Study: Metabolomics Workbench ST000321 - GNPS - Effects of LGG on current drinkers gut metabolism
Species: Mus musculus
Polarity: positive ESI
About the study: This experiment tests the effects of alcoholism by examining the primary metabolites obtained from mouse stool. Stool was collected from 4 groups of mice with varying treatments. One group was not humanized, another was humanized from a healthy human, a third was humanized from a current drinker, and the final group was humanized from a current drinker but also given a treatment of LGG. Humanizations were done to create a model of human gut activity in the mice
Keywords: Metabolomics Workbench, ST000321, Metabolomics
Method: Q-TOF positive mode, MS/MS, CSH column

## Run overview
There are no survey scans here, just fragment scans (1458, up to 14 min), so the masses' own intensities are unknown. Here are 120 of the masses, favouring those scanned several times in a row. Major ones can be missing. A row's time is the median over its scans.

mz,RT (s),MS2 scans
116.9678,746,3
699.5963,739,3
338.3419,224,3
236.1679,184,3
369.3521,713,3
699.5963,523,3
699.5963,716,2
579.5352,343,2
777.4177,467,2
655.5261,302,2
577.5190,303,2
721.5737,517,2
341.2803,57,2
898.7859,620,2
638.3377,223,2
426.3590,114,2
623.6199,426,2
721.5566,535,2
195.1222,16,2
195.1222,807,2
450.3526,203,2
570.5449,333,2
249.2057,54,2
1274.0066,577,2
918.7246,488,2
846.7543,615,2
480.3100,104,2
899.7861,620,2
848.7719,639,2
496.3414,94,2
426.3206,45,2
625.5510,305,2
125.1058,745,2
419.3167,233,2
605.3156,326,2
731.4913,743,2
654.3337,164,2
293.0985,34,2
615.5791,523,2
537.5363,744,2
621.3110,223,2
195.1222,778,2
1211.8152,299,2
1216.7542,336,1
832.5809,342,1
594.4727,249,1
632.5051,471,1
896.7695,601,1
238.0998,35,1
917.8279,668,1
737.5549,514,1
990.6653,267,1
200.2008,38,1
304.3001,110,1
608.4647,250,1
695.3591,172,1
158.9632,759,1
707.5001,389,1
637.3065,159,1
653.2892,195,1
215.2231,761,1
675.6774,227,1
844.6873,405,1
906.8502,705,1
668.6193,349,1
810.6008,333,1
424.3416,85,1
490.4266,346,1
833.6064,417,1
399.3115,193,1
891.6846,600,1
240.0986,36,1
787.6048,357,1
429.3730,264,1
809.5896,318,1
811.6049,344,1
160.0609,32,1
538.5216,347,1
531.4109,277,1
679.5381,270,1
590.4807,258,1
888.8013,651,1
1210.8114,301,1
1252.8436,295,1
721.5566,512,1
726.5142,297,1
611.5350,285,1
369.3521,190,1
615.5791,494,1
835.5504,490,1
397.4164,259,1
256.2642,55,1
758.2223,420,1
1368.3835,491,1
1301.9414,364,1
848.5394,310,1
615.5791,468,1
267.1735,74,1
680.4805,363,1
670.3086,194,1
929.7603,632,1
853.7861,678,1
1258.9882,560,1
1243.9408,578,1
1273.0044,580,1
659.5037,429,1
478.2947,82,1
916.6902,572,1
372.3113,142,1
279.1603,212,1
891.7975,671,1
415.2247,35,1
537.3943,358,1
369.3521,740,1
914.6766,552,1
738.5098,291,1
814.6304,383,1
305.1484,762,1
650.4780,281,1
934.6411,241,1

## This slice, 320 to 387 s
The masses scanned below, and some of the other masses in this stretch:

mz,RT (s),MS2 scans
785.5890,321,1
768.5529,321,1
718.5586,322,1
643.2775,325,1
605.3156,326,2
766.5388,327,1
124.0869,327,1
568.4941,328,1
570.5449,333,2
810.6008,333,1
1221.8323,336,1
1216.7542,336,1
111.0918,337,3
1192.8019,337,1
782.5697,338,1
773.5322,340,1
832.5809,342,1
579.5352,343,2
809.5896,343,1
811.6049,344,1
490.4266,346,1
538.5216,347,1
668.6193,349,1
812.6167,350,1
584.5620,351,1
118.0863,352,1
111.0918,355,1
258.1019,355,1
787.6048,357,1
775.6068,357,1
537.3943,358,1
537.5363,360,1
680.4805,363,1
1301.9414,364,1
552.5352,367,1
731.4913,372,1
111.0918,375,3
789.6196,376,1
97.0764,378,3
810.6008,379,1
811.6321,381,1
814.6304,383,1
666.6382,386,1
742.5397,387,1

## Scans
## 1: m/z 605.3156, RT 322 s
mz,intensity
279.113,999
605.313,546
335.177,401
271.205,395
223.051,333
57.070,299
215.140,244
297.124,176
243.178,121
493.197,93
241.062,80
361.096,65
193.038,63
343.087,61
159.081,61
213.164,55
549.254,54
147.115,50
Formula C33H50O6P2, ion [M+H]+. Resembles Bis (2,4-di-tert-butylphenyl) pentaerythritol diphosphite (CC(C)(C)c1ccc(OP2OCC3(CO2)COP(Oc2ccc(C(C)(C)C)cc2C(C)(C)C)OC3)c(C(C)(C)C)c1) but not peak for peak; possibly an isomer.
Fragment ions:
- 159.081 C11H11O+
- 213.164 C16H21+
- 223.051 C11H12O3P+
- 271.205 C19H27O+
- 279.113 C8H25O6P2+
- 335.177 C19H28O3P+
- 605.313 C33H51O6P2+ precursor

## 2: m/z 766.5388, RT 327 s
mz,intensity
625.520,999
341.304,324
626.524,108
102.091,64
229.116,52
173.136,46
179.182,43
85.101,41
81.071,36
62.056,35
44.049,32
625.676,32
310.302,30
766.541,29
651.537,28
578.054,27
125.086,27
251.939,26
[M+H]+ of PE 38:5, C43H76NO8P (rule-based lipid annotation).
Fragment ions:
- 85.101 C6H13+
- 102.091 C5H12NO+
- 341.304 C21H41O3+
- 625.520 C41H69O4+ loss of C2H8NO4P
- 766.541 C43H77NO8P+ precursor

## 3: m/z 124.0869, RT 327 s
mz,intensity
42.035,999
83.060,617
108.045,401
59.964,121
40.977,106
Ion formula C6H10N3+; adduct and structure open.

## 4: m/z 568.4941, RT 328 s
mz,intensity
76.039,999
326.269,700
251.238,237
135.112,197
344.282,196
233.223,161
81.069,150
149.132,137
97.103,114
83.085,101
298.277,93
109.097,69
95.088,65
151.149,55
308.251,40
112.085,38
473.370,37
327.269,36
By mass alone: 149.132 C11H17+, 135.112 C5H15N2O2+, 83.085 C6H11+, 76.039 C2H6NO2+. Tentative formulas, best first: C34H66NO5+, score 0.42. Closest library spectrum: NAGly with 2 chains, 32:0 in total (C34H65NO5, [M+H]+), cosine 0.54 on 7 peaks; too weak to name it.

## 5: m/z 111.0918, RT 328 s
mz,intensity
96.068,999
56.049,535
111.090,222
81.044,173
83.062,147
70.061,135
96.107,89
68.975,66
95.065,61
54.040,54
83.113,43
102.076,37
Ion formula C6H11N2+; adduct and structure open. Confidence 1.00. Class: Azoles.
Fragment ions:
- 56.049 C3H6N+ loss of C3H5N
- 81.044 C4H5N2+ loss of C2H6

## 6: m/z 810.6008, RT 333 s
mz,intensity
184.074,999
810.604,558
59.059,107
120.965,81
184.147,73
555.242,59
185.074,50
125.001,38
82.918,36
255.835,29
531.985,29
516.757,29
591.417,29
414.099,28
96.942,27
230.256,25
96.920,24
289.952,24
Lipid: PC 38:4 (C46H84NO8P, [M+H]+). Sum composition; the individual chains are not resolved.

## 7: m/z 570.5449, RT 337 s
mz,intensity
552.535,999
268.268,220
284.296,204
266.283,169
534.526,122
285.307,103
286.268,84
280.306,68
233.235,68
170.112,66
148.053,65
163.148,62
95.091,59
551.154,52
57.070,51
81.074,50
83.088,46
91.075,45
Ion C35H72NO4+, likely [M+H]+ of C35H71NO4; structure open. Confidence 0.82.
Fragment ions:
- 57.070 C4H9+
- 91.075 C4H11O2+
- 163.148 C12H19+
- 266.283 C18H36N+
- 552.535 C35H70NO3+ loss of H2O

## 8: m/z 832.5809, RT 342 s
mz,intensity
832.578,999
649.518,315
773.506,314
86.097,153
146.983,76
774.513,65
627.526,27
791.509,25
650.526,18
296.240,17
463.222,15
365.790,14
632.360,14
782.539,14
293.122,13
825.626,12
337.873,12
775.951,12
A weak lead: PC 38:4, C46H84NO8P, [M+Na]+. This scan alone may not settle the call. Confidence 0.68.
Fragment ions:
- 86.097 C5H12N+
- 146.983 C4H4O4P+
- 463.222 C23H37NaO6P+
- 773.506 C43H75NaO8P+ loss of C3H9N
- 774.513 C43H76NaO8P+•
- 832.578 C46H84NNaO8P+ precursor

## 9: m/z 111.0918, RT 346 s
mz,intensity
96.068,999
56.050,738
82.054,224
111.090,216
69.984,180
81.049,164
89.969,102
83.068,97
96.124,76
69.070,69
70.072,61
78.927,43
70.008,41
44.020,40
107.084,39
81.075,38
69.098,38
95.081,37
Ion formula C6H11N2+; adduct and structure open. Confidence 0.99.
Fragment ions:
- 56.050 C3H6N+ loss of C3H5N
- 69.070 C5H9+ loss of CH2N2

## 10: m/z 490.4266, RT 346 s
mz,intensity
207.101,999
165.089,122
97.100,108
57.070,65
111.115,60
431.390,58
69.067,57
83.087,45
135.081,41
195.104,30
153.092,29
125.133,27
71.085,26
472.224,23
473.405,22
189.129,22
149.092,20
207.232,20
Level 2: alpha-TOCHOPHERYL ACETATE | C31H52O3 | [M+NH4]+ | CC(=O)Oc1c(C)c(C)c2c(c1C)CCC(C)(CCCC(C)CCCC(C)CCCC(C)C)O2 Chain, branch and double-bond positions are not determined.
Fragment ions:
- 57.070 C4H9+
- 71.085 C5H11+
- 97.100 C7H13+
- 125.133 C9H17+
- 153.092 C9H13O2+
- 207.101 C12H15O3+

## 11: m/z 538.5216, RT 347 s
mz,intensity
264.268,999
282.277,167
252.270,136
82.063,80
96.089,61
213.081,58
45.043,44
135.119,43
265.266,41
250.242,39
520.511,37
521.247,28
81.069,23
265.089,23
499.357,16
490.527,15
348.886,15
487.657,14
Lipid: Cer 18:1;O2/16:0 (C34H67NO3, [M+H]+). Double-bond positions are not determined.
Fragment ions:
- 264.268 C18H34N+

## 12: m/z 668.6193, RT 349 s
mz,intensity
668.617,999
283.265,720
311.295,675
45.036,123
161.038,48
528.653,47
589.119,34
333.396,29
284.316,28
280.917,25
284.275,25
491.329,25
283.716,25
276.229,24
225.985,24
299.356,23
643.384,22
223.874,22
Tentative composition C41H82NO5+.

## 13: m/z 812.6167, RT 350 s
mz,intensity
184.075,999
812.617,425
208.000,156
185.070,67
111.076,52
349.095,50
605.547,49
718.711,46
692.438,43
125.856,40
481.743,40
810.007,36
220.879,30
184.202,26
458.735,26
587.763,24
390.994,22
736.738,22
Ion C46H87NO8P+, likely [M+H]+ of C46H86NO8P; structure open. Confidence 0.80.
Fragment ions:
- 184.075 C12H10NO+
- 208.000 C5H7NO6P+
- 605.547 C39H73O4+
- 812.617 C46H87NO8P+ precursor

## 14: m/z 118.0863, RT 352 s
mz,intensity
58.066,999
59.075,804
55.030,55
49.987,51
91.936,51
Ion formula C5H12NO2+; adduct and structure open. Confidence 1.00.
Fragment ions:
- 58.066 C3H8N+ loss of C2H4O2

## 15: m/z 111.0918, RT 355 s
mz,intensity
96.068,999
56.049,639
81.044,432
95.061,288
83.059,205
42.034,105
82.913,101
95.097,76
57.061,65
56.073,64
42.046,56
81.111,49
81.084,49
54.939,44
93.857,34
Ion formula C6H11N2+; adduct and structure open. Confidence 1.00.
Fragment ions:
- 42.034 C2H4N+ loss of C4H7N
- 56.049 C3H6N+ loss of C3H5N
- 81.044 C4H5N2+ loss of C2H6
- 95.061 C5H7N2+ loss of CH4

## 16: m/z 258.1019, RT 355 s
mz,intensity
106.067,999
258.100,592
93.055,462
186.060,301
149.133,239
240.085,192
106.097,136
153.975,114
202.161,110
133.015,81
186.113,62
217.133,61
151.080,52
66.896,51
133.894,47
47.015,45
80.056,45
By mass alone: 106.097 C3H12N3O+. No formula scored well. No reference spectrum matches.

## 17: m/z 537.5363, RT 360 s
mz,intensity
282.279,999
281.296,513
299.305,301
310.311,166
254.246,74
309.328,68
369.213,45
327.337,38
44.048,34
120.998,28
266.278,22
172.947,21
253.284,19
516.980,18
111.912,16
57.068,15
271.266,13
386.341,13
Tentatively N-[2-(hexadecanoylamino)ethyl]hexadecanamide, CCCCCCCCCCCCCCCC(=O)NCCNC(=O)CCCCCCCCCCCCCCC or a related isomer (C34H68N2O2, [M+H]+). This scan alone may not settle the call. Confidence 0.68.
Fragment ions:
- 282.279 C18H36NO+
- 299.305 C18H39N2O+

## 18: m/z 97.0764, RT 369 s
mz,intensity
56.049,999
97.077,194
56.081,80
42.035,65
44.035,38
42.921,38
Ion formula C5H9N2+; adduct and structure open. Confidence 0.99.
Fragment ions:
- 56.049 C3H6N+ loss of C2H3N

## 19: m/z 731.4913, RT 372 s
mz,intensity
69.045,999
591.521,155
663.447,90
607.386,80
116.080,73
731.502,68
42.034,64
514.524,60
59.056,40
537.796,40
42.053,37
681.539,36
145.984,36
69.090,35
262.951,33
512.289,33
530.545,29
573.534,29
By mass alone: 69.045 C3H5N2+, 42.034 C2H4N+. No formula scored well. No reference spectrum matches.

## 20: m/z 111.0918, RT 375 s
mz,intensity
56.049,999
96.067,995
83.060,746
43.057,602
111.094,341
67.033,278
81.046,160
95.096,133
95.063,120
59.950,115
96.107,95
Ion formula C6H11N2+; adduct and structure open. Confidence 1.00. Class: Azoles.
Fragment ions:
- 56.049 C3H6N+ loss of C3H5N
- 83.060 C4H7N2+ loss of C2H4

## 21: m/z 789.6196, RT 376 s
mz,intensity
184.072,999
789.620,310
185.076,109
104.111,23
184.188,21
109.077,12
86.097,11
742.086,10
A weak lead: PC 36:1, C44H86NO8P, [M+H]+. The selected precursor is its M+1 isotope peak. Confidence 0.64.

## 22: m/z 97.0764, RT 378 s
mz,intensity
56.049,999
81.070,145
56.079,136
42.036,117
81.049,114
Ion formula C5H9N2+; adduct and structure open. Confidence 0.93.
Fragment ions:
- 56.049 C3H6N+ loss of C2H3N

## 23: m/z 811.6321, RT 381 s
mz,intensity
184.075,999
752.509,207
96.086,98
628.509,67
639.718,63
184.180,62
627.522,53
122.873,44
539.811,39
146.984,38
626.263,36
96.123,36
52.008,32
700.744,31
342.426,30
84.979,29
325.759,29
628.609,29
Tentative composition C46H88N2O7P+. Confidence 0.74.
Fragment ions:
- 184.075 C12H10NO+
- 627.522 C36H72N2O4P+ loss of C10H16O3

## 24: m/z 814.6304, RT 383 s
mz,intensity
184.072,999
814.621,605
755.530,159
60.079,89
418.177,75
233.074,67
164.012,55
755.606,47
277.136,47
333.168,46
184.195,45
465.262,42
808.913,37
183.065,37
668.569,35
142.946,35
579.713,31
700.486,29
[M+H]+ of PC 38:2, C46H88NO8P (rule-based lipid annotation).
Fragment ions:
- 184.072 C5H15NO4P+
- 465.262 C22H42O8P+

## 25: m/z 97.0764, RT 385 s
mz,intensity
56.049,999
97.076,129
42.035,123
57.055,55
Ion formula C5H9N2+; adduct and structure open. Confidence 0.98.
Fragment ions:
- 56.049 C3H6N+ loss of C2H3N
- 97.076 C5H9N2+ precursor

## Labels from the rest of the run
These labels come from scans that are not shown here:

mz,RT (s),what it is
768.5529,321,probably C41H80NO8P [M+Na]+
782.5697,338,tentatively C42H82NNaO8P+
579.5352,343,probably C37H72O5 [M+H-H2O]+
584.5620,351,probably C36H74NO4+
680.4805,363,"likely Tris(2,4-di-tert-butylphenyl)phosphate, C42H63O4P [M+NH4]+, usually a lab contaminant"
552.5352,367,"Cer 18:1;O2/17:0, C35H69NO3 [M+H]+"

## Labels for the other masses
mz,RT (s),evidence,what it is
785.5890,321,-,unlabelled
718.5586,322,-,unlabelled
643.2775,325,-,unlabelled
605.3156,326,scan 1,"tentatively Bis (2,4-di-tert-butylphenyl) pentaerythritol diphosphite or an isomer, C33H50O6P2 [M+H]+, usually a lab contaminant"
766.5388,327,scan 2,"PE 38:5, C43H76NO8P [M+H]+"
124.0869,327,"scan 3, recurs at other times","probably C6H10N3+ (perhaps background, or a peak's tail)"
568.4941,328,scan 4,unlabelled
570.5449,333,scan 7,probably C35H71NO4 [M+H]+
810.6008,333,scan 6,"PC 38:4, C46H84NO8P [M+H]+"
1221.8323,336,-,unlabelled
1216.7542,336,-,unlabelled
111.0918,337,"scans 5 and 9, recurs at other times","C6H11N2+ (perhaps background, or a peak's tail)"
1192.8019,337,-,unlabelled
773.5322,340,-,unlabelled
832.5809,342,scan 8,"tentatively PC 38:4, C46H84NO8P [M+Na]+"
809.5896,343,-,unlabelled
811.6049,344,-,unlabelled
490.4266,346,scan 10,"putatively alpha-TOCHOPHERYL ACETATE or an isomer, C31H52O3 [M+NH4]+"
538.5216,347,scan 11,"Cer 18:1;O2/16:0, C34H67NO3 [M+H]+"
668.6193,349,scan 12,tentatively C41H82NO5+
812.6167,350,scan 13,probably C46H86NO8P [M+H]+
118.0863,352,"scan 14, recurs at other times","C5H12NO2+ (perhaps background, or a peak's tail)"
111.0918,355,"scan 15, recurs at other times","C6H11N2+ (perhaps background, or a peak's tail)"
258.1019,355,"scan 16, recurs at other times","unlabelled (perhaps background, or a peak's tail)"
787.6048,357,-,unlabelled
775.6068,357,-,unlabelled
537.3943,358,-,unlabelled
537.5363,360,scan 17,"tentatively N-[2-(hexadecanoylamino)ethyl]hexadecanamide or an isomer, C34H68N2O2 [M+H]+, usually a lab contaminant"
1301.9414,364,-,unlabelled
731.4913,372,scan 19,unlabelled
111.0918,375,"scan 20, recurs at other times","C6H11N2+ (perhaps background, or a peak's tail)"
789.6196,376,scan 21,perhaps an isotope peak of C44H87NO8P+
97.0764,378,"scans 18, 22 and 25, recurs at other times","C5H9N2+ (perhaps background, or a peak's tail)"
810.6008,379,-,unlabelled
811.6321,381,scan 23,tentatively C46H88N2O7P+
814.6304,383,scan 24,"PC 38:2, C46H88NO8P [M+H]+"
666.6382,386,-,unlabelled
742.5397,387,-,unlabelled